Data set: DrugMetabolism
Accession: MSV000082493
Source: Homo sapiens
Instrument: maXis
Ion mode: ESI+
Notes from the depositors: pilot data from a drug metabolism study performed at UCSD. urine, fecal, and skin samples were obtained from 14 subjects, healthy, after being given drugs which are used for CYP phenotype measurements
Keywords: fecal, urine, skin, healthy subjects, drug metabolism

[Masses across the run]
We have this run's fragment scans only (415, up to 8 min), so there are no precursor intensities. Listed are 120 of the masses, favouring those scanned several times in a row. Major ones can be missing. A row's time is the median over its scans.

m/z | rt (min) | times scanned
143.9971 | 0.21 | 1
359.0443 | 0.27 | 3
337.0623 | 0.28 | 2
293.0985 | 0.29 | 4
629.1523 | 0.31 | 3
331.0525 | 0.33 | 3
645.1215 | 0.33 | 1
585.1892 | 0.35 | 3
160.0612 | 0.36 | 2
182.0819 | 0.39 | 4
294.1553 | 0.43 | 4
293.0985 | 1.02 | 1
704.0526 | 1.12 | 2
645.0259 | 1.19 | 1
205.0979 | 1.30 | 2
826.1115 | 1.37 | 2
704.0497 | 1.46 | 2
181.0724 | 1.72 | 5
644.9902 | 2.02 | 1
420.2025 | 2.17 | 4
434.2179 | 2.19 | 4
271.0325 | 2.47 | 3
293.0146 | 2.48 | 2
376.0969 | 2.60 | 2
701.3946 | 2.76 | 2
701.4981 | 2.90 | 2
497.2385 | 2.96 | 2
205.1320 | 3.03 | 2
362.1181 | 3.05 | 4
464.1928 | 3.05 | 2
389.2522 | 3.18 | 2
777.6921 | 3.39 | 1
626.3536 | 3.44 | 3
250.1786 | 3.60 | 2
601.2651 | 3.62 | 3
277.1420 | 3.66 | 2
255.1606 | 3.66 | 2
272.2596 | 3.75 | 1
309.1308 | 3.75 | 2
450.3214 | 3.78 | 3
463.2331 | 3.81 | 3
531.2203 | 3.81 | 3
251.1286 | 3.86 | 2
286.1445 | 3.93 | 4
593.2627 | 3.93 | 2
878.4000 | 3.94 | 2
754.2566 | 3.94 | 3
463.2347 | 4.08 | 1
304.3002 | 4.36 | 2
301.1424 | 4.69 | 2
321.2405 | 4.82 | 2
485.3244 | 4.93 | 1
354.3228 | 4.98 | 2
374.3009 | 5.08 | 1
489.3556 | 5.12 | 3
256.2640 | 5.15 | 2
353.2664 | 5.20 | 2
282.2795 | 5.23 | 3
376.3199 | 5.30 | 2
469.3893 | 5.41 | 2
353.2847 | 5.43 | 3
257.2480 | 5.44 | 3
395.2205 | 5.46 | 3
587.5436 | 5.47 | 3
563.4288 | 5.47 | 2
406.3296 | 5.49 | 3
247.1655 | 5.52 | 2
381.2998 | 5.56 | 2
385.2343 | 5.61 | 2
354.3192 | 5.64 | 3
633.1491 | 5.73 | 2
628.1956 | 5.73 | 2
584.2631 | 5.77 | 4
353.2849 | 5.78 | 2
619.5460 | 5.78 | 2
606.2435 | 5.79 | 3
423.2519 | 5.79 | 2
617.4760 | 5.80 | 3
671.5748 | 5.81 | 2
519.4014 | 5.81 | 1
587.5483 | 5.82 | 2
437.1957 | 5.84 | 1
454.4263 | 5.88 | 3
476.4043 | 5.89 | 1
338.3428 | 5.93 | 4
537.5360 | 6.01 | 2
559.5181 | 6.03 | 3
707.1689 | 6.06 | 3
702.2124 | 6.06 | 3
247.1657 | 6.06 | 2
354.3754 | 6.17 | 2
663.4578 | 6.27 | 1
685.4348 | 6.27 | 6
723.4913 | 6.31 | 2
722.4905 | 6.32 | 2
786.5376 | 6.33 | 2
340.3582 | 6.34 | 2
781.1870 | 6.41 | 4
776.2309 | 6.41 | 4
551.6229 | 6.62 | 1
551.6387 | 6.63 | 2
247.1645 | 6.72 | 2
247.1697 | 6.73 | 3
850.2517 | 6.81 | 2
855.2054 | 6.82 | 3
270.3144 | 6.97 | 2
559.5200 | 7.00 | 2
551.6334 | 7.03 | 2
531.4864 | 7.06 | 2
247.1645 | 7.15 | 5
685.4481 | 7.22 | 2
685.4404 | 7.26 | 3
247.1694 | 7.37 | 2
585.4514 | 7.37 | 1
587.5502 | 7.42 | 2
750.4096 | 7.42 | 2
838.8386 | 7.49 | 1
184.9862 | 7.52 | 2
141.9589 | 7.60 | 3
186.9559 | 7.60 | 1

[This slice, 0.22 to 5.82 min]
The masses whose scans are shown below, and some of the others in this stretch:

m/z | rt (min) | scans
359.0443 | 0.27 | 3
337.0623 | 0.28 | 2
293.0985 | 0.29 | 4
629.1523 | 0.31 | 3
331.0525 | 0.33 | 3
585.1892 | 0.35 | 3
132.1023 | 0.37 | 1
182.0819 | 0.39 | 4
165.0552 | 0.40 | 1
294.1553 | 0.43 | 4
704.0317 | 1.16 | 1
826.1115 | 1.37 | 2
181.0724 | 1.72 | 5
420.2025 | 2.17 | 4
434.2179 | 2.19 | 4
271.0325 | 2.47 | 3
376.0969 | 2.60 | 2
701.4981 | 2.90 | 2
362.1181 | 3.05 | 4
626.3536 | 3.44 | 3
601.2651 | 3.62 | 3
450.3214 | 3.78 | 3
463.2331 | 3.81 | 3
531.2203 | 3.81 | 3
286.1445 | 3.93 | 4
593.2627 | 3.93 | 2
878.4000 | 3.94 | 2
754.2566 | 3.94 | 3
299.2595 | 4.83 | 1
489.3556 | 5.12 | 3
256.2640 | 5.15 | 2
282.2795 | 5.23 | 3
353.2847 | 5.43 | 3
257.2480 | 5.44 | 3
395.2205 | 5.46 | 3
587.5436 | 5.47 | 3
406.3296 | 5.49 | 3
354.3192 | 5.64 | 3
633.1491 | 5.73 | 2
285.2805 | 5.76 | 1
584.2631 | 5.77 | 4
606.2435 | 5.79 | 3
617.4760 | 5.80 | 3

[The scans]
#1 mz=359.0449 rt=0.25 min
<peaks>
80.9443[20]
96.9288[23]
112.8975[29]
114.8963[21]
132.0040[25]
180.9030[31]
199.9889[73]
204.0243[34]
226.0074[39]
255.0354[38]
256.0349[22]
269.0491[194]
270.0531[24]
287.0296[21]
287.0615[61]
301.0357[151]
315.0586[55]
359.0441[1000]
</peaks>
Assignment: Ion formula probably C10H8N8NaO6+. Another ion of the same compound would help confirm this.

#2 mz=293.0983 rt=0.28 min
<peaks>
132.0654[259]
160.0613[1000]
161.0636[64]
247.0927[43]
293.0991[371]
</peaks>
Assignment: Putatively EDTA (C10H16N2O8, [M+H]+): O=C(O)CN(CCN(CC(=O)O)CC(=O)O)CC(=O)O Isomers are not excluded. Belongs to Organic acids and derivatives / Carboxylic acids and derivatives.
Peak formulas, by exact mass:
132.0654 C5H10NO3+
160.0613 C6H10NO4+ (piece *CCN(CC(=O)O)CC(=O)O)
247.0927 C9H15N2O6+ (loss of CH2O2)
293.0991 precursor

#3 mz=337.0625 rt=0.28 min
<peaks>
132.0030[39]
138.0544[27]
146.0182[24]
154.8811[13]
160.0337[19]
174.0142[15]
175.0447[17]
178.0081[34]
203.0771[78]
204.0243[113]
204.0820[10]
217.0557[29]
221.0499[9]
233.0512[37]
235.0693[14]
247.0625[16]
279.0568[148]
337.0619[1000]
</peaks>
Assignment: Elutes with scan 2, and the two masses fit one molecule, C10H16N2O8, as [M+H]+ there and [M+2Na-H]+ here. Without that clue: Ion formula probably C10H9N8O6+. A better scan would help confirm this.
Peak formulas, by exact mass:
174.0142 C4H4N3O5+
279.0568 C8H7N8O4+ (loss of C2H2O2)
337.0619 precursor

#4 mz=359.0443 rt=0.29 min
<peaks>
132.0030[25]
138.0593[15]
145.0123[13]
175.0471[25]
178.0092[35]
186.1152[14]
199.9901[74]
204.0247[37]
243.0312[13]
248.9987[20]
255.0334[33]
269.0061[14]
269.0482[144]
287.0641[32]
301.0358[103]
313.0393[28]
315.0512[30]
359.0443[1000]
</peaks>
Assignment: Ion formula probably C10H8N8NaO6+. Another ion of the same compound would help confirm this.

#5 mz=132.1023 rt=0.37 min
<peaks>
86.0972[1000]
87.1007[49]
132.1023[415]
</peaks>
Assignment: Ion C6H14NO2+, likely [M+H]+ of C6H13NO2; structure open. Likely class: Carboxylic acids and derivatives.
Structure candidates for C6H13NO2 [M+H]+, most likely first:
0.25 Leucine, CC(C)CC(N)C(=O)O
0.06 Isoleucine, CCC(C)C(N)C(=O)O
0.69 not listed
Peak formulas, by exact mass:
86.0972 C5H12N+ (loss of CH2O2)
132.1023 precursor

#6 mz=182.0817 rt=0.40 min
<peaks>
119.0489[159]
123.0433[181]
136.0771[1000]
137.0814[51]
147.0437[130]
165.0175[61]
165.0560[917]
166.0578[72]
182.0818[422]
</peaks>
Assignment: Level 2: Tyrosine | C9H11NO3 | [M+H]+ | NC(Cc1ccc(O)cc1)C(=O)O.
Peak formulas, by exact mass:
119.0489 C8H7O+ (loss of CH5NO2)
123.0433 C7H7O2+ (loss of C2H5NO)
136.0771 C8H10NO+ (loss of CH2O2)
147.0437 C9H7O2+ (loss of H2O + NH3)
165.0560 C9H9O3+ (loss of NH3)
182.0818 precursor

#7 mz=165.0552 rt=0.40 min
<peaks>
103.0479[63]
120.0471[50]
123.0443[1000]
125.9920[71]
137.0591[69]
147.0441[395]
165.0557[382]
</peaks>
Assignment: Appears at about the same time as scan 6, and the two masses fit one molecule, C9H11NO3, as [M+H]+ there and [M+H-NH3]+ here. That would make the ion C9H9O3+.
Peak formulas, by exact mass:
123.0443 C7H7O2+ (loss of C2H2O)
137.0591 C8H9O2+ (loss of CO)
147.0441 C9H7O2+ (loss of H2O)
165.0557 precursor

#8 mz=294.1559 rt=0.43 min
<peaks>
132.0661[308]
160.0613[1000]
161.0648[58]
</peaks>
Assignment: Ion C12H24NO7+, likely [M+H]+ of C12H23NO7; structure open. Likely class: Carboxylic acids and derivatives.
Peak formulas, by exact mass:
132.0661 C5H10NO3+
160.0613 C6H10NO4+

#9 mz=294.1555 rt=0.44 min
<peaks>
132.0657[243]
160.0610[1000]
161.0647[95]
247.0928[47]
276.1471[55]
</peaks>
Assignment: Ion C12H24NO7+, likely [M+H]+ of C12H23NO7; structure open. Likely class: Carboxylic acids and derivatives.
Peak formulas, by exact mass:
132.0657 C5H10NO3+
160.0610 C6H10NO4+
276.1471 C12H22NO6+ (loss of H2O)

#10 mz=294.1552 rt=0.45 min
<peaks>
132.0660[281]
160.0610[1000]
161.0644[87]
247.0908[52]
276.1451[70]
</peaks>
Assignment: Ion C12H24NO7+, likely [M+H]+ of C12H23NO7; structure open. Likely class: Carboxylic acids and derivatives.
Peak formulas, by exact mass:
132.0660 C5H10NO3+
160.0610 C6H10NO4+
276.1451 C12H22NO6+ (loss of H2O)

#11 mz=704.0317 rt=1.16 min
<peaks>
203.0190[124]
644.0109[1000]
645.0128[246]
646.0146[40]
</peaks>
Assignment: Level 4: C19H22F3NO22P+.
Peak formulas, by exact mass:
644.0109 C17H18F3NO20P+ (loss of C2H4O2)

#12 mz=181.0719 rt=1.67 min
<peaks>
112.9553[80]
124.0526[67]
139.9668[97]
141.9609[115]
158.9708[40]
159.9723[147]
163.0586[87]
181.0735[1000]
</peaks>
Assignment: Ion formula C7H9N4O2+; adduct and structure open. A better scan would help confirm this.

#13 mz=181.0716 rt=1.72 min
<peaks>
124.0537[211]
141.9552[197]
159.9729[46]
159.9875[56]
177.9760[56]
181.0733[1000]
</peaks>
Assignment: Ion formula probably C7H9N4O2+.

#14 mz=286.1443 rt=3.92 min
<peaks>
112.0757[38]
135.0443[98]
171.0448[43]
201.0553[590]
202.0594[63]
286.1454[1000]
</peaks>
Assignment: [M+H]+, C17H19NO3, O=C(C=CC=Cc1ccc2c(c1)OCO2)N1CCCCC1, Piperine [level 2].
Peak formulas, by exact mass:
112.0757 C6H10NO+ (piece *C(=O)N1CCCCC1)
135.0443 C8H7O2+
171.0448 C11H7O2+
201.0553 C12H9O3+ (piece *C(=O)C=CC=Cc1ccc2c(c1)OCO2)
286.1454 precursor

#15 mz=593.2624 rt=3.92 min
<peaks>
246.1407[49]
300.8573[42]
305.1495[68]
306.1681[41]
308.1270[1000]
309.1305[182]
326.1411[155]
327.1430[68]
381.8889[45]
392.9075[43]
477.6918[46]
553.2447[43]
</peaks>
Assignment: Elutes with scan 14, and the two masses fit one molecule, C17H19NO3, as [M+H]+ there and [2M+Na]+ here. So this ion is probably C34H38N2NaO6+.
Peak formulas, by exact mass:
326.1411 C19H20NO4+

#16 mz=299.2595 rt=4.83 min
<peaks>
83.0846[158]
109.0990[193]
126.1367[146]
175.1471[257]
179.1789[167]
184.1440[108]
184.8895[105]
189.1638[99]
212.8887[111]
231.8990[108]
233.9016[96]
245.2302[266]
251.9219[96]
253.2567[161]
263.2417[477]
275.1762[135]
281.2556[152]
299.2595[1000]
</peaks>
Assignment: Ion formula C18H35O3+; adduct and structure open. A better scan would help confirm this.

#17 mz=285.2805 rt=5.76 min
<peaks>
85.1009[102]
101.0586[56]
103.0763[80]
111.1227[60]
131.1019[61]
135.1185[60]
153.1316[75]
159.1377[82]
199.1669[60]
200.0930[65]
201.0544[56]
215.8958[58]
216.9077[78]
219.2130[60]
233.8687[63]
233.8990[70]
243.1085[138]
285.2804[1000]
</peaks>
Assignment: Ion formula probably C18H37O2+. A better scan would help confirm this.

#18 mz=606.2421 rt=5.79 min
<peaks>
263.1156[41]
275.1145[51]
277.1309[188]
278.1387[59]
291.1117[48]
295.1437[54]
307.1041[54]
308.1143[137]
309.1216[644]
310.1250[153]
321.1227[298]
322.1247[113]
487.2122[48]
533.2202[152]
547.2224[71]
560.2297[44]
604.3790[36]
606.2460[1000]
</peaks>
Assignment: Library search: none. Candidate ion formulas, none certain: C26H40NO15+ 0.08.

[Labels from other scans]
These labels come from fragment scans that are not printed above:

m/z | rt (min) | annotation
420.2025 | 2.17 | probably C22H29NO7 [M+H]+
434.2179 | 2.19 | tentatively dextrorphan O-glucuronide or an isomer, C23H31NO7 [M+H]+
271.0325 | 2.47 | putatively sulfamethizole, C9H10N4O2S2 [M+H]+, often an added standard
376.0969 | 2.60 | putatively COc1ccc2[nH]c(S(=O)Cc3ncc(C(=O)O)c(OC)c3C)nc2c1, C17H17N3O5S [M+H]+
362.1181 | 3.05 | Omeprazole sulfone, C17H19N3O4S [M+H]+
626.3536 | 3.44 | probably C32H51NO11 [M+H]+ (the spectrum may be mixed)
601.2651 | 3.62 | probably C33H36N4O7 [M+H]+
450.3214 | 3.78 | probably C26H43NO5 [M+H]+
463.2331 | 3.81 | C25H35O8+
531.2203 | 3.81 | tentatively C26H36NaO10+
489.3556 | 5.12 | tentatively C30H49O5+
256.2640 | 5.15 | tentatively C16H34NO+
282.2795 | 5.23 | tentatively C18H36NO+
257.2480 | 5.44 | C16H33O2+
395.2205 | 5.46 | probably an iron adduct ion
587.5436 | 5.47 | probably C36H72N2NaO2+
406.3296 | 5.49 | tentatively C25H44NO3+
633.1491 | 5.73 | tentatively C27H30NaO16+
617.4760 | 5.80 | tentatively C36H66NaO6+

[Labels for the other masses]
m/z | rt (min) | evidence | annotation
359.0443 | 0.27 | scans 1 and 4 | tentatively C10H8N8NaO6+
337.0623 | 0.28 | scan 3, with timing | tentatively C10H9N8O6+, though it may just be [M+2Na-H]+ of the molecule that gives 293.0985 (putatively EDTA), usually a lab contaminant
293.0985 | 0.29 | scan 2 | putatively EDTA, C10H16N2O8 [M+H]+, usually a lab contaminant
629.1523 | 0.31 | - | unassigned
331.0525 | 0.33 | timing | probably [M+K]+ of the molecule that gives 293.0985 (putatively EDTA), usually a lab contaminant
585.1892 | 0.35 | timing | probably [2M+H]+ of the molecule that gives 293.0985 (putatively EDTA), usually a lab contaminant
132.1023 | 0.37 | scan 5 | probably C6H13NO2 [M+H]+
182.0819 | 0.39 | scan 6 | putatively Tyrosine, C9H11NO3 [M+H]+
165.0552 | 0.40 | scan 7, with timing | probably [M+H-NH3]+ of the molecule that gives 182.0819 (putatively Tyrosine)
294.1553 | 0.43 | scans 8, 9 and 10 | probably C12H23NO7 [M+H]+
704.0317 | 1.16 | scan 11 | C19H22F3NO22P+
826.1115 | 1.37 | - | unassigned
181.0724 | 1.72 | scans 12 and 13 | probably C7H9N4O2+
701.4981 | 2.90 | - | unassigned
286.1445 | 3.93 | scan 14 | putatively Piperine, C17H19NO3 [M+H]+
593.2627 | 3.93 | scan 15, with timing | probably [2M+Na]+ of the molecule that gives 286.1445 (putatively Piperine)
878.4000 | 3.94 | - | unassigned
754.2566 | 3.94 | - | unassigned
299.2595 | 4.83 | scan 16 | probably C18H35O3+
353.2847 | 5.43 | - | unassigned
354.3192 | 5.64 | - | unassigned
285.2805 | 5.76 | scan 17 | tentatively C18H37O2+
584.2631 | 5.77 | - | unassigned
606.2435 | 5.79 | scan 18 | unassigned

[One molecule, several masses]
- At 0.29 min, 3 masses probably come from one molecule, putatively EDTA (C10H16N2O8), usually a lab contaminant: 293.0985 [M+H]+, 331.0525 [M+K]+ and 585.1892 [2M+H]+.
- At 0.39 min, 2 masses probably come from one molecule, putatively Tyrosine (C9H11NO3): 182.0819 [M+H]+ and 165.0552 [M+H-NH3]+.
- At 3.93 min, 2 masses probably come from one molecule, putatively Piperine (C17H19NO3): 286.1445 [M+H]+ and 593.2627 [2M+Na]+.